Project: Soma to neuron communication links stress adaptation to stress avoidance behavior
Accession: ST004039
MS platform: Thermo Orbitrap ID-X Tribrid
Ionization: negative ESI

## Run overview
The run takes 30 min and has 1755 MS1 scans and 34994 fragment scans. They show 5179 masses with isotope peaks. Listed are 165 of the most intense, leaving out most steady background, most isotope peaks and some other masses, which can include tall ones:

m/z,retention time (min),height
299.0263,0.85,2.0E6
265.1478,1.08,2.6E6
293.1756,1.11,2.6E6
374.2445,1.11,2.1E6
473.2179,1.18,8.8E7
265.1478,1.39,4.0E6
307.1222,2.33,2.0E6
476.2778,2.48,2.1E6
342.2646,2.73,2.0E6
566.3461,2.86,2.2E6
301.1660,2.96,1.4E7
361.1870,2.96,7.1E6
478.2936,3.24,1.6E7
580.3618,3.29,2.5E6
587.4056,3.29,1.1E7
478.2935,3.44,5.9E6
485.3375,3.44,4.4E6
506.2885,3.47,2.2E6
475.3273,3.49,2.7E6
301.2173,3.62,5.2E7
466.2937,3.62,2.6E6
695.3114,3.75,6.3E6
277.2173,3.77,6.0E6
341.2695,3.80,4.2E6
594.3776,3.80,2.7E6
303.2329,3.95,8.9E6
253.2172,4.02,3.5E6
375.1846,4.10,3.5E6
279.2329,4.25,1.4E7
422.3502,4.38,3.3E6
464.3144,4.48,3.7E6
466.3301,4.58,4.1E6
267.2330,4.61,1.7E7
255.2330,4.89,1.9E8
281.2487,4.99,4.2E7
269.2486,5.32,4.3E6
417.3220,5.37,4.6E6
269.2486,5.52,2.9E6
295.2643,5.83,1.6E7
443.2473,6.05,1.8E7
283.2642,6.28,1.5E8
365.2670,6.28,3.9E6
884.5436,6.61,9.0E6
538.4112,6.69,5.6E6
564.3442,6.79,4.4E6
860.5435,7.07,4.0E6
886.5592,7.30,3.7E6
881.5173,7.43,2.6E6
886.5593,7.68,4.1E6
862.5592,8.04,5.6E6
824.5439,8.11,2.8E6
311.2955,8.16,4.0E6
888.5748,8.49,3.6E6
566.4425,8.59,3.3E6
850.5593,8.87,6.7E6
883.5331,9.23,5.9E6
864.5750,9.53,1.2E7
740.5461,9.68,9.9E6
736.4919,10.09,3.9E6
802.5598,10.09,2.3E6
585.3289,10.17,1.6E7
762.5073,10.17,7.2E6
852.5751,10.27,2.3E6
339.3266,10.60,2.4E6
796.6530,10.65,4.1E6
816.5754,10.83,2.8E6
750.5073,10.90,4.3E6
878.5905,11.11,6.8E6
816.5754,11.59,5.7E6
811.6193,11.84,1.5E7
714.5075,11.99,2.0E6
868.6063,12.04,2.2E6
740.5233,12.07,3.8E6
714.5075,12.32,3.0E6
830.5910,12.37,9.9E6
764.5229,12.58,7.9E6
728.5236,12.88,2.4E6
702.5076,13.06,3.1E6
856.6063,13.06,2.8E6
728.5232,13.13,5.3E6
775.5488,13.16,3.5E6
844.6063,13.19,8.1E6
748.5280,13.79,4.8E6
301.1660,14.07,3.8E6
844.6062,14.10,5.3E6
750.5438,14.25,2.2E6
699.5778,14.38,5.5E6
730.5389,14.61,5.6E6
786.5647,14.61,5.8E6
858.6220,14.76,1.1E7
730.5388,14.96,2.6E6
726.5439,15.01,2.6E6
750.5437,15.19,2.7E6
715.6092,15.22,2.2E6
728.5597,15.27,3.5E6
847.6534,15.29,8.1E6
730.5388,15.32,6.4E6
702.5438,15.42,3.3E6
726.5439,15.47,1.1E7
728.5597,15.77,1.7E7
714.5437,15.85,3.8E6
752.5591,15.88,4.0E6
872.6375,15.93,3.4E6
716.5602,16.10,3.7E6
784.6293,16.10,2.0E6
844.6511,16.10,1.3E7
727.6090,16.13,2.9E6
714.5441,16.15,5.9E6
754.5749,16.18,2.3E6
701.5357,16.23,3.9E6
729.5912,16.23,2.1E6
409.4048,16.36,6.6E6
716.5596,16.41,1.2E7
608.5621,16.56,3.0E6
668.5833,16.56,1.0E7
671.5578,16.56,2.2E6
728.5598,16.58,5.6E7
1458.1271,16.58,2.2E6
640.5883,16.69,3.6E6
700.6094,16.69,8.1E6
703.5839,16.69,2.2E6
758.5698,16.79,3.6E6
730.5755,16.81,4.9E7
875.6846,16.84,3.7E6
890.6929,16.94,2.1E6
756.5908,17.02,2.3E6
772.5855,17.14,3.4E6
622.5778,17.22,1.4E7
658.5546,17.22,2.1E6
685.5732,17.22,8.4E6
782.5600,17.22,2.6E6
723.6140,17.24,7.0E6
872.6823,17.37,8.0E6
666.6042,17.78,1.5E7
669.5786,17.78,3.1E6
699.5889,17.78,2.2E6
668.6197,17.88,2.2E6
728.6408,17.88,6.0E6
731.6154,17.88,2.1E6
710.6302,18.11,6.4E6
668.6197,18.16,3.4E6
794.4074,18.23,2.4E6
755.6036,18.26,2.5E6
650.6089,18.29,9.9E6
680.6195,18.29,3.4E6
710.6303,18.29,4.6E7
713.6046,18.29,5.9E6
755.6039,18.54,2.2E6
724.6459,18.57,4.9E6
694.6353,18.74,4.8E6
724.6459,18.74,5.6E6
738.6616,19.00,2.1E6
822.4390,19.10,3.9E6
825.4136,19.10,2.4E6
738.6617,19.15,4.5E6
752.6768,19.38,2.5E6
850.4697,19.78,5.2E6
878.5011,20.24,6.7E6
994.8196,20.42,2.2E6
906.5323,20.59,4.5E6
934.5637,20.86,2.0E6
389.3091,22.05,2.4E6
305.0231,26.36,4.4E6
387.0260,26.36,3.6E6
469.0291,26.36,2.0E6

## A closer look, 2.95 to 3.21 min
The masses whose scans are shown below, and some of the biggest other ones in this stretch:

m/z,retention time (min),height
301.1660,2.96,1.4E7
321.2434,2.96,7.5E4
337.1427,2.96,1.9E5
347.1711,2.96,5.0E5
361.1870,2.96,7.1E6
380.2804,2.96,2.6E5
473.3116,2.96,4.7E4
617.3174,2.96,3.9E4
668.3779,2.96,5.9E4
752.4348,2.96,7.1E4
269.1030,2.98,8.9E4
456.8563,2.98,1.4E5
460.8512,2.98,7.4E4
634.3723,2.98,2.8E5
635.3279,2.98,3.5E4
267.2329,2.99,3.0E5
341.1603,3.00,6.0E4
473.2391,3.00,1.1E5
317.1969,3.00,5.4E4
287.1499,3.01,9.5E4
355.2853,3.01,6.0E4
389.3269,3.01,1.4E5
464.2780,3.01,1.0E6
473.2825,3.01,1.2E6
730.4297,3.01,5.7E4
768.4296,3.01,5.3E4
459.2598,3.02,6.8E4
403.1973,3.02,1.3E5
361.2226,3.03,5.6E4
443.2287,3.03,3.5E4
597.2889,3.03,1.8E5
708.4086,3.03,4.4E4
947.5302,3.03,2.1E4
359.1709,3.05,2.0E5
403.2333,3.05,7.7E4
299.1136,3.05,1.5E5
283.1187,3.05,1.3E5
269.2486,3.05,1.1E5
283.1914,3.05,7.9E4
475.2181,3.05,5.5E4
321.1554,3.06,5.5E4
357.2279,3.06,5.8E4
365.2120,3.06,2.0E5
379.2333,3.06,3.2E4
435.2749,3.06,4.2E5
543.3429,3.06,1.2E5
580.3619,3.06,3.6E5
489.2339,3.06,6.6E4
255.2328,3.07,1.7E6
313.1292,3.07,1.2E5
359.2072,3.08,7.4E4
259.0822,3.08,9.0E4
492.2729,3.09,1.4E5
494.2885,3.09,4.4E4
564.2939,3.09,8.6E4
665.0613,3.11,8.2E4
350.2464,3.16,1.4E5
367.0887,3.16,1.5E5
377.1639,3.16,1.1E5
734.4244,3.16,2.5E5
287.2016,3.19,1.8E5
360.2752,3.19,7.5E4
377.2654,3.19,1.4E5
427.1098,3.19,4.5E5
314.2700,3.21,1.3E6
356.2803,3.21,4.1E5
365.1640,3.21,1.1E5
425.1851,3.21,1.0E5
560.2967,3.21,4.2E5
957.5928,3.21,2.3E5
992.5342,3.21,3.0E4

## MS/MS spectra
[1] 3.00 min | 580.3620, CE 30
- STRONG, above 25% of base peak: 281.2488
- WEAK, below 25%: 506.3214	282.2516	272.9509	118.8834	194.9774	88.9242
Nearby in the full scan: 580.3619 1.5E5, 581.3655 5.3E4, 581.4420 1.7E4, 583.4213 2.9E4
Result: Probably LPC 18:1, C26H52NO7P, as [M+CH3COO]-. This scan alone may not settle the call.
Fragment ions: m/z 281.2488 C18H33O2-

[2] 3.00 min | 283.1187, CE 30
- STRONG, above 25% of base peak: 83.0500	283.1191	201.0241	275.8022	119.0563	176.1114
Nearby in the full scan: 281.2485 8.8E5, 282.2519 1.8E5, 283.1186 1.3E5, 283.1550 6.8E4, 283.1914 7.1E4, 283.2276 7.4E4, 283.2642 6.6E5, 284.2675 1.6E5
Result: Tentative composition C14H19O6-. This scan alone may not settle the call. The spectrum may be mixed.

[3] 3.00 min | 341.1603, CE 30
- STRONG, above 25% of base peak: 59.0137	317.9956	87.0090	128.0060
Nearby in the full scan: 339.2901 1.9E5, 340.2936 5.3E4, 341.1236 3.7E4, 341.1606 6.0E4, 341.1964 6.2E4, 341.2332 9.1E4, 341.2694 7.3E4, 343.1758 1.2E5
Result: Tentative composition C17H25O7-. The spectrum may be mixed.
Fragment ions: m/z 59.0137 C2H3O2-; m/z 87.0090 C3H3O3-

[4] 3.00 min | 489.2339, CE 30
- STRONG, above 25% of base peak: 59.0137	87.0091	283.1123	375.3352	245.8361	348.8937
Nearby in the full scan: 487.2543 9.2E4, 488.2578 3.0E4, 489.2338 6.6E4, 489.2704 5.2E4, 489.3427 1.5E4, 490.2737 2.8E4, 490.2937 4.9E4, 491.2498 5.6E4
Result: Tentative composition C23H37O11-. This ion alone may not settle the call. Much of the strong signal is not assigned to this ion. The spectrum may be mixed.

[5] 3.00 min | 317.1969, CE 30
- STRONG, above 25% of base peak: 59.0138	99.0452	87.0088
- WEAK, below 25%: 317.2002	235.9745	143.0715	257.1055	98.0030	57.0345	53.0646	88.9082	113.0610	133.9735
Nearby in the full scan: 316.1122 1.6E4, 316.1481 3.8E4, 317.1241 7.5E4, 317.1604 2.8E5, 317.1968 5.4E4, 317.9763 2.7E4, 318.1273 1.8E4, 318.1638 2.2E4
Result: The ion is C16H29O6-.
Fragment ions: m/z 57.0345 C3H5O-; m/z 59.0138 C2H3O2-; m/z 87.0088 C3H3O3-; m/z 99.0452 C5H7O2-; m/z 113.0610 C6H9O2-; m/z 143.0715 C7H11O3-; m/z 317.2002 C16H29O6- precursor

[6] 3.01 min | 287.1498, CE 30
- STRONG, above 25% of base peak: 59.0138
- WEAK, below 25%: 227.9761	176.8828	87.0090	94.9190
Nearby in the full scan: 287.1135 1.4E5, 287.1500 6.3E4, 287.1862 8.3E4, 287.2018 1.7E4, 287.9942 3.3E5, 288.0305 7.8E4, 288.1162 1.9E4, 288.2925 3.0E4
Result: Tentative composition C14H23O6-. The spectrum may be mixed.
Fragment ions: m/z 59.0138 C2H3O2-; m/z 87.0090 C3H3O3-

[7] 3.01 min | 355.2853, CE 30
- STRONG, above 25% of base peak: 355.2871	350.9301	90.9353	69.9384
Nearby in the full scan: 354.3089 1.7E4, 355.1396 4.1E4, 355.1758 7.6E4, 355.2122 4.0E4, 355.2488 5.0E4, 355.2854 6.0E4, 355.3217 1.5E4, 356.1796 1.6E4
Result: Tentative composition C21H39O4-. This scan alone may not settle the call. Much of the strong signal is not assigned to this ion. The spectrum may be mixed.

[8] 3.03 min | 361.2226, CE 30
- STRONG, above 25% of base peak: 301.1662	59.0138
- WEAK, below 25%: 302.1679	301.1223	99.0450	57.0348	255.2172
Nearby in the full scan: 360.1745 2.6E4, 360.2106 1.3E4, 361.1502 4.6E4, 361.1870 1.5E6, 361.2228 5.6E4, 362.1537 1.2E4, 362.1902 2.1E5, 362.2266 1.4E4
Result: Candidate ion formulas, none certain: C18H33O7-, score 0.93. Assuming C18H33O7-: fragments: 301.1662 C15H25O6-, 59.0138 C2H3O2-. The spectrum may be mixed.

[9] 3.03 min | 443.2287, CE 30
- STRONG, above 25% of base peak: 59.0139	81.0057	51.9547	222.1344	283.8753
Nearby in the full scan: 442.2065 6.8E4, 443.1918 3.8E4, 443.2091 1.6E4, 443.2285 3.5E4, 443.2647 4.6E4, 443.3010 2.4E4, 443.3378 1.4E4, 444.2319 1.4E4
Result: Tentative composition C22H35O9-. This ion alone may not settle the call. Much of the strong signal is not assigned to this ion. The spectrum may be mixed.

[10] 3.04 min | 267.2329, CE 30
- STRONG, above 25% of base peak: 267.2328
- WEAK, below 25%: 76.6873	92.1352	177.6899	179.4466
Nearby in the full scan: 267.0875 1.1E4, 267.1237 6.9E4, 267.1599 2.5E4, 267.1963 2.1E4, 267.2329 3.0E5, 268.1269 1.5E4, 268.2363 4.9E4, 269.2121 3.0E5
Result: Tentative composition C17H31O2-. This scan alone may not settle the call.

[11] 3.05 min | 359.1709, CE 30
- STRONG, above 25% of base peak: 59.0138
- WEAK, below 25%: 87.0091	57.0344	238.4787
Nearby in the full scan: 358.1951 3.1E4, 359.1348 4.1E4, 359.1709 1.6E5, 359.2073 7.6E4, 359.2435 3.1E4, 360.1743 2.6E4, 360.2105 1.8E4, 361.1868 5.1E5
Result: The ion is C17H27O8-.
Fragment ions: m/z 57.0344 C3H5O-; m/z 59.0138 C2H3O2-; m/z 87.0091 C3H3O3-

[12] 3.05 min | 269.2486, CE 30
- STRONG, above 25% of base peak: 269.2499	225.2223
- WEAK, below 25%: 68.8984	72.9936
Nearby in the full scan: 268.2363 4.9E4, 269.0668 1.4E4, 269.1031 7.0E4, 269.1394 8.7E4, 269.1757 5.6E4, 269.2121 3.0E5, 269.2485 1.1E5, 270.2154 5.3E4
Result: The ion is C17H33O2-.
Fragment ions: m/z 225.2223 C15H29O-; m/z 269.2499 C17H33O2- precursor

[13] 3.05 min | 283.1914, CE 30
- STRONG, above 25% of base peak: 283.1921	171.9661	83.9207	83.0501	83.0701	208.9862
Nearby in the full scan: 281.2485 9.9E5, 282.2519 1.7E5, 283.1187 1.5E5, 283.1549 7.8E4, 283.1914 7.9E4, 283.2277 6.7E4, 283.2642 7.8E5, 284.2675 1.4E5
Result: The ion is C16H27O4-. This scan alone may not settle the call. The spectrum may be mixed.

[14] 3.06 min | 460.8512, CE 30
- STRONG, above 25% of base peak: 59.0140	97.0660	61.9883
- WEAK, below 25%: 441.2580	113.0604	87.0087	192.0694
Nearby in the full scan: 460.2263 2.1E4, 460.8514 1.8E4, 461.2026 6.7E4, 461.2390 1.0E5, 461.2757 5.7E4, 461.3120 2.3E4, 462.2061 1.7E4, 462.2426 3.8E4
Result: No confident match or formula. The spectrum may be mixed.

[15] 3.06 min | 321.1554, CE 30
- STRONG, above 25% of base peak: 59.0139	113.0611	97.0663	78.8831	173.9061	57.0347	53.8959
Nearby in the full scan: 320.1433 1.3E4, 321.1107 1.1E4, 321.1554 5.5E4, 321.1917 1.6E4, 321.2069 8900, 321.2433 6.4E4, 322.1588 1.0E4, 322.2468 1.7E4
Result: The ion is C14H25O8-. This scan alone may not settle the call. The spectrum may be mixed.
Fragment ions: m/z 57.0347 C3H5O-; m/z 59.0139 C2H3O2-; m/z 97.0663 C6H9O-; m/z 113.0611 C6H9O2-

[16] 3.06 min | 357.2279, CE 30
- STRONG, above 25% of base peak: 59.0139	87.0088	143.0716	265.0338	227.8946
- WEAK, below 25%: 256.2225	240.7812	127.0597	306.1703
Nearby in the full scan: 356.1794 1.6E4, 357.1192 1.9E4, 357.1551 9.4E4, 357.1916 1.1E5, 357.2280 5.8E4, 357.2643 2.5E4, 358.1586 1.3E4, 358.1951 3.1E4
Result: Tentative composition C19H33O6-. This scan alone may not settle the call. The spectrum may be mixed.
Fragment ions: m/z 59.0139 C2H3O2-; m/z 87.0088 C3H3O3-; m/z 143.0716 C7H11O3-

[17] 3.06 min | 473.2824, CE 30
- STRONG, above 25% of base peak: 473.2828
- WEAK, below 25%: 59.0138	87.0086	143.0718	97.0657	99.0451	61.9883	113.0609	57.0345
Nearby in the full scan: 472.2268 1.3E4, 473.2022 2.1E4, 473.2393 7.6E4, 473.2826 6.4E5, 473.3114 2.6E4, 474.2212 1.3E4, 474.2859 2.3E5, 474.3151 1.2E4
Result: Not annotated.

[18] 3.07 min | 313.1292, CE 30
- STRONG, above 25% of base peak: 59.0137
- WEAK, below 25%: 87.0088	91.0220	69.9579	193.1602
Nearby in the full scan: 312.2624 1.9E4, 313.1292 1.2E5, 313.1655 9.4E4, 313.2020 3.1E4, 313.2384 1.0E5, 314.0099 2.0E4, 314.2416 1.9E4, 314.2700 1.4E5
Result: Tentative composition C15H21O7-. This scan alone may not settle the call. The spectrum may be mixed.
Fragment ions: m/z 59.0137 C2H3O2-; m/z 87.0088 C3H3O3-

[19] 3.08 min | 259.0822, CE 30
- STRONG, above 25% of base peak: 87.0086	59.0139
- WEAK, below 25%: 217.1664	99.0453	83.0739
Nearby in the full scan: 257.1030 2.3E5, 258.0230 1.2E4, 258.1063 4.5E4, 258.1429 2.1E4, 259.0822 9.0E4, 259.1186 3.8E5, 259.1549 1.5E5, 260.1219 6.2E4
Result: C11H15O7-; most likely C11H16O7 as [M-H]-. No structure assigned. The spectrum may be mixed.
Structure candidates for C11H16O7 [M-H]-, most likely first: CC(=O)C1(O)OC(C)C(O)(C(C)=O)C1(O)C(C)=O: 18%; CC(=O)OC1C(C)OC(O)(C(C)=O)C1(O)C(C)=O: 15%; CC(=O)OC1C(O)COC(C(C)=O)C1OC(C)=O: 5%; none of these: 62%
Fragment ions: m/z 59.0139 C2H3O2-; m/z 87.0086 C3H3O3-; m/z 99.0453 C5H7O2-

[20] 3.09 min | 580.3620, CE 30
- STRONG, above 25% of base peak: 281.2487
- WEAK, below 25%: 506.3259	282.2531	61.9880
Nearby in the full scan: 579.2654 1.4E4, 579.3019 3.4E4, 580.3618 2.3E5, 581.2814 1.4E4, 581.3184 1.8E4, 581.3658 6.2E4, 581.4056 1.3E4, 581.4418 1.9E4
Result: Probably LPC 18:1, C26H52NO7P, as [M+CH3COO]-.
Fragment ions: m/z 281.2487 C18H33O2-; m/z 506.3259 C25H49NO7P-

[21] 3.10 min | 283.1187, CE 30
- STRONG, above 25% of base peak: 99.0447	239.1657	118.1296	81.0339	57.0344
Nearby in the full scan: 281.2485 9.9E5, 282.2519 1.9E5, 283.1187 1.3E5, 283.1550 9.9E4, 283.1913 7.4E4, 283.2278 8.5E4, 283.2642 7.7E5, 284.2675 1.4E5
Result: Tentative composition C14H19O6-. The spectrum may be mixed.
Fragment ions: m/z 57.0344 C3H5O-; m/z 81.0339 C5H5O-; m/z 99.0447 C5H7O2-

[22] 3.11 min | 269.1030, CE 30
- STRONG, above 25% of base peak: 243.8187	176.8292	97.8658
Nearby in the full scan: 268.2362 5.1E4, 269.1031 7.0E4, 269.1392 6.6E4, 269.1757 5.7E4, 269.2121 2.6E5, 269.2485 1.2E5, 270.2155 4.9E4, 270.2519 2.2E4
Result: Tentative composition C13H17O6-. This scan alone may not settle the call. The spectrum may be mixed.

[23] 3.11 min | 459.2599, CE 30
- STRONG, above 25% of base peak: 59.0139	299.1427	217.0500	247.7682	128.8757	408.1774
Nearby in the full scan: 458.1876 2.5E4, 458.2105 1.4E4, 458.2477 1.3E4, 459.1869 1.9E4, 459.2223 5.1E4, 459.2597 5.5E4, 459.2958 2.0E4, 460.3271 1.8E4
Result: Tentative composition C23H39O9-. This ion alone may not settle the call. The spectrum may be mixed.
Fragment ions: m/z 59.0139 C2H3O2-; m/z 217.0500 C12H9O4-

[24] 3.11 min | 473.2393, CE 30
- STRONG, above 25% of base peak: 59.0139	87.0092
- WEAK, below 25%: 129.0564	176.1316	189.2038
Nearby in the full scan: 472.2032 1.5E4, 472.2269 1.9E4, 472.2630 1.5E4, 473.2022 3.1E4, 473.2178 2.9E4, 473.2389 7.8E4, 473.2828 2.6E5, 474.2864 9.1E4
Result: Tentative composition C23H37O10-. This ion alone may not settle the call. The spectrum may be mixed.
Fragment ions: m/z 59.0139 C2H3O2-; m/z 87.0092 C3H3O3-; m/z 129.0564 C6H9O3-

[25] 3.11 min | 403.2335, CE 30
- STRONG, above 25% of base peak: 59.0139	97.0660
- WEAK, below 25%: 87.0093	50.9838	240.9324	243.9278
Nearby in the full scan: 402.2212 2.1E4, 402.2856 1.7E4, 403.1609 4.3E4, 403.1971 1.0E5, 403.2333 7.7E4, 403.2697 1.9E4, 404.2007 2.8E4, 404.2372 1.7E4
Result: The ion is C20H35O8-.
Fragment ions: m/z 59.0139 C2H3O2-; m/z 87.0093 C3H3O3-; m/z 97.0660 C6H9O-

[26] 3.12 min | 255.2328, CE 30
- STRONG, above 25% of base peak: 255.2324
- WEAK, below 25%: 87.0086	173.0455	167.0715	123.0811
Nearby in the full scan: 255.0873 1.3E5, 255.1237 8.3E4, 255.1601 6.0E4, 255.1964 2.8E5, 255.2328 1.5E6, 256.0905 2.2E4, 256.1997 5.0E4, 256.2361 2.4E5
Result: Tentative composition C16H31O2-. This scan alone may not settle the call.

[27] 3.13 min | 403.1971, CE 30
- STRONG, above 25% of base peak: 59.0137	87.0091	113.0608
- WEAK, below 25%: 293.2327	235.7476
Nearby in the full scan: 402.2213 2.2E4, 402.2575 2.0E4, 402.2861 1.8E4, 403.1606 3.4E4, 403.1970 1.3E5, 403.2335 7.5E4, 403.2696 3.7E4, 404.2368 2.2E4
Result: The ion is C19H31O9-. This scan alone may not settle the call. The spectrum may be mixed.
Fragment ions: m/z 59.0137 C2H3O2-; m/z 87.0091 C3H3O3-; m/z 113.0608 C6H9O2-

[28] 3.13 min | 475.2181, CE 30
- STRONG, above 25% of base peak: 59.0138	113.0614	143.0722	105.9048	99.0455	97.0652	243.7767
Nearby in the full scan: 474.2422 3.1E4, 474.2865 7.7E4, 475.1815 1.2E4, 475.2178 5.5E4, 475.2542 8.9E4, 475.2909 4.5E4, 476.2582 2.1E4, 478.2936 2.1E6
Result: Tentative composition C22H35O11-. The spectrum may be mixed.
Fragment ions: m/z 59.0138 C2H3O2-; m/z 97.0652 C6H9O-; m/z 99.0455 C5H7O2-; m/z 113.0614 C6H9O2-; m/z 143.0722 C7H11O3-

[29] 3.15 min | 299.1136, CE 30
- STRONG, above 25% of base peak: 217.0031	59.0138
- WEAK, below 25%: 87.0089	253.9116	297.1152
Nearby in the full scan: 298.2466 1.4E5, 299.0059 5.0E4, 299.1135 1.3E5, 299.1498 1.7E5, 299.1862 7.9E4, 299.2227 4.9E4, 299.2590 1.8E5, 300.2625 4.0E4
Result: The ion is C14H19O7-. This scan alone may not settle the call. The spectrum may be mixed.

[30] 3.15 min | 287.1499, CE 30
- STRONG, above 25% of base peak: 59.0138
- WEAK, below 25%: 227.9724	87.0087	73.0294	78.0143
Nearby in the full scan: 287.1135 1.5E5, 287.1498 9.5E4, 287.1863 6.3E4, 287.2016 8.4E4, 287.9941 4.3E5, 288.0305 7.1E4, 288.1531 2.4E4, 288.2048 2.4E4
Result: Tentative composition C14H23O6-. The spectrum may be mixed.
Fragment ions: m/z 59.0138 C2H3O2-; m/z 73.0294 C3H5O2-; m/z 87.0087 C3H3O3-

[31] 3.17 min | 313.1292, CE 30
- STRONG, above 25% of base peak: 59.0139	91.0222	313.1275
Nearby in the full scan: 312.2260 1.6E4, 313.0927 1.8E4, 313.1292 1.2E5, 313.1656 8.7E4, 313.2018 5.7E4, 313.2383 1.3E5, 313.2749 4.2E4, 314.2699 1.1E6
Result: Tentative composition C15H21O7-. This scan alone may not settle the call. The spectrum may be mixed.
Fragment ions: m/z 59.0139 C2H3O2-; m/z 313.1275 C15H21O7- precursor

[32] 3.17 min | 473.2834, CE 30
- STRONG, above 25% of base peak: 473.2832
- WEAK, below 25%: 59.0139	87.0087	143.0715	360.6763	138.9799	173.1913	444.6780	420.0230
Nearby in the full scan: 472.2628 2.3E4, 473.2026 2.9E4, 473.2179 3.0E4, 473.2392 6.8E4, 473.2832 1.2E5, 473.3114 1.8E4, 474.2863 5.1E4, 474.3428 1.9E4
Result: No annotation. The spectrum may be mixed.

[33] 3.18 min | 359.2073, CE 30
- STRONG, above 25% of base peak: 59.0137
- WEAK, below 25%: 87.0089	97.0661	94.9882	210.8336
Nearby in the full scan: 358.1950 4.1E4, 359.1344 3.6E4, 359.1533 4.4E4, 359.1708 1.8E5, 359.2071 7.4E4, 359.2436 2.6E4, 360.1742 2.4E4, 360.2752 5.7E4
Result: Tentative composition C18H31O7-. The spectrum may be mixed.
Fragment ions: m/z 59.0137 C2H3O2-; m/z 87.0089 C3H3O3-; m/z 97.0661 C6H9O-

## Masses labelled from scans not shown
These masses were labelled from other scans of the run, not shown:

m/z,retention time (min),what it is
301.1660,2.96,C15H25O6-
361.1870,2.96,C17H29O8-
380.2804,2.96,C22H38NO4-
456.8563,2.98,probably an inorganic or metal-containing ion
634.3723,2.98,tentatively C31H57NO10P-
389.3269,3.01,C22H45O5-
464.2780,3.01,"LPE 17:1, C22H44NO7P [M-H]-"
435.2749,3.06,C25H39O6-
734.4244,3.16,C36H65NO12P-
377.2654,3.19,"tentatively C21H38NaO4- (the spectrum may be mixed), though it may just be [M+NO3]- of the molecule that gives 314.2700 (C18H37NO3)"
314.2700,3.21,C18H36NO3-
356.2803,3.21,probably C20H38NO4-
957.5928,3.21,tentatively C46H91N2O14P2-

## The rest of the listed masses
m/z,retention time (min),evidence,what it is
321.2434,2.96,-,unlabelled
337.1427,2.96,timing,probably [M+Cl]- of the molecule that gives 301.1660 (C15H26O6)
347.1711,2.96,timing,probably [M+HCOO]- of the molecule that gives 301.1660 (C15H26O6)
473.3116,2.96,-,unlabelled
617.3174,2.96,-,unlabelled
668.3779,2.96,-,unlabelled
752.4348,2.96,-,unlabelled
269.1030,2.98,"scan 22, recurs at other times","tentatively C13H17O6- (the spectrum may be mixed) (perhaps background, or a peak's tail)"
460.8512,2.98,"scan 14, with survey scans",probably an isotope peak of 458.8538
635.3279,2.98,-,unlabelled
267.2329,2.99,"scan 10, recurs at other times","tentatively C17H31O2- (perhaps background, or a peak's tail)"
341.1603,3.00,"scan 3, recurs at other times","tentatively C17H25O7- (the spectrum may be mixed) (perhaps background, or a peak's tail)"
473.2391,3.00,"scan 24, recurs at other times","tentatively C23H37O10- (the spectrum may be mixed) (perhaps background, or a peak's tail)"
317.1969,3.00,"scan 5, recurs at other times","C16H29O6- (perhaps background, or a peak's tail)"
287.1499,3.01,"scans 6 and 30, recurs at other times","tentatively C14H23O6- (the spectrum may be mixed) (perhaps background, or a peak's tail)"
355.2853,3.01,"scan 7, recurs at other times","tentatively C21H39O4- (the spectrum may be mixed) (perhaps background, or a peak's tail)"
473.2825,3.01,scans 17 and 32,unlabelled
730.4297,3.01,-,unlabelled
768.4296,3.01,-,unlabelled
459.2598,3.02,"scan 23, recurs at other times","tentatively C23H39O9- (the spectrum may be mixed) (perhaps background, or a peak's tail)"
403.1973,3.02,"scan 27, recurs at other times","probably C19H31O9- (the spectrum may be mixed) (perhaps background, or a peak's tail)"
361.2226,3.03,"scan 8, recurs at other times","unlabelled (perhaps background, or a peak's tail)"
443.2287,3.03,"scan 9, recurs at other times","tentatively C22H35O9- (the spectrum may be mixed) (perhaps background, or a peak's tail)"
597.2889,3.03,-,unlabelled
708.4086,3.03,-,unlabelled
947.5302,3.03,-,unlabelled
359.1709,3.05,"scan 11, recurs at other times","C17H27O8- (perhaps background, or a peak's tail)"
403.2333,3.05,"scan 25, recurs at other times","C20H35O8- (perhaps background, or a peak's tail)"
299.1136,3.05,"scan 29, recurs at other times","probably C14H19O7- (the spectrum may be mixed) (perhaps background, or a peak's tail)"
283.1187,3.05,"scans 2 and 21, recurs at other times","tentatively C14H19O6- (the spectrum may be mixed) (perhaps background, or a peak's tail)"
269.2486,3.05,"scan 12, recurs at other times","C17H33O2- (perhaps background, or a peak's tail)"
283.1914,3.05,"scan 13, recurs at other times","probably C16H27O4- (the spectrum may be mixed) (perhaps background, or a peak's tail)"
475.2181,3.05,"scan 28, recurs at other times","tentatively C22H35O11- (the spectrum may be mixed) (perhaps background, or a peak's tail)"
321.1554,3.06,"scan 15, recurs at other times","probably C14H25O8- (the spectrum may be mixed) (perhaps background, or a peak's tail)"
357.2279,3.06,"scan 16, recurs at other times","tentatively C19H33O6- (the spectrum may be mixed) (perhaps background, or a peak's tail)"
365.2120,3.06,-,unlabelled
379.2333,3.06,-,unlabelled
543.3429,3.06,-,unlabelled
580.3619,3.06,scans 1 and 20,"likely LPC 18:1, C26H52NO7P [M+CH3COO]-"
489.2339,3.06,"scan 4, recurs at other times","tentatively C23H37O11- (the spectrum may be mixed) (perhaps background, or a peak's tail)"
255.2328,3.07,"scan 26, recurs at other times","tentatively C16H31O2- (perhaps background, or a peak's tail)"
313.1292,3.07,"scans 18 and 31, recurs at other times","tentatively C15H21O7- (the spectrum may be mixed) (perhaps background, or a peak's tail)"
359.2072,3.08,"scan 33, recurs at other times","tentatively C18H31O7- (the spectrum may be mixed) (perhaps background, or a peak's tail)"
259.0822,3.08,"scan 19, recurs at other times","probably C11H16O7 [M-H]- (the spectrum may be mixed) (perhaps background, or a peak's tail)"
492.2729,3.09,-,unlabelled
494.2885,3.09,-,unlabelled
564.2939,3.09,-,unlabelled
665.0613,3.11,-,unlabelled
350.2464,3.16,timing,probably [M+Cl]- of the molecule that gives 314.2700 (C18H37NO3)
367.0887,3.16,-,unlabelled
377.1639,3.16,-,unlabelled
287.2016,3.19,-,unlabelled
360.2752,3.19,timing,probably [M+HCOO]- of the molecule that gives 314.2700 (C18H37NO3)
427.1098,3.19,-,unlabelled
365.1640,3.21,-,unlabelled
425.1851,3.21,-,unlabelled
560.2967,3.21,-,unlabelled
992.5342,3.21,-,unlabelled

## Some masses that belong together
- At 2.96 min, 3 masses probably come from one molecule, C15H26O6: 301.1660 [M-H]-, 347.1711 [M+HCOO]- and 337.1427 [M+Cl]-.
- At 3.21 min, 3 masses probably come from one molecule, C18H37NO3: 314.2700 [M-H]-, 360.2752 [M+HCOO]- and 350.2464 [M+Cl]-.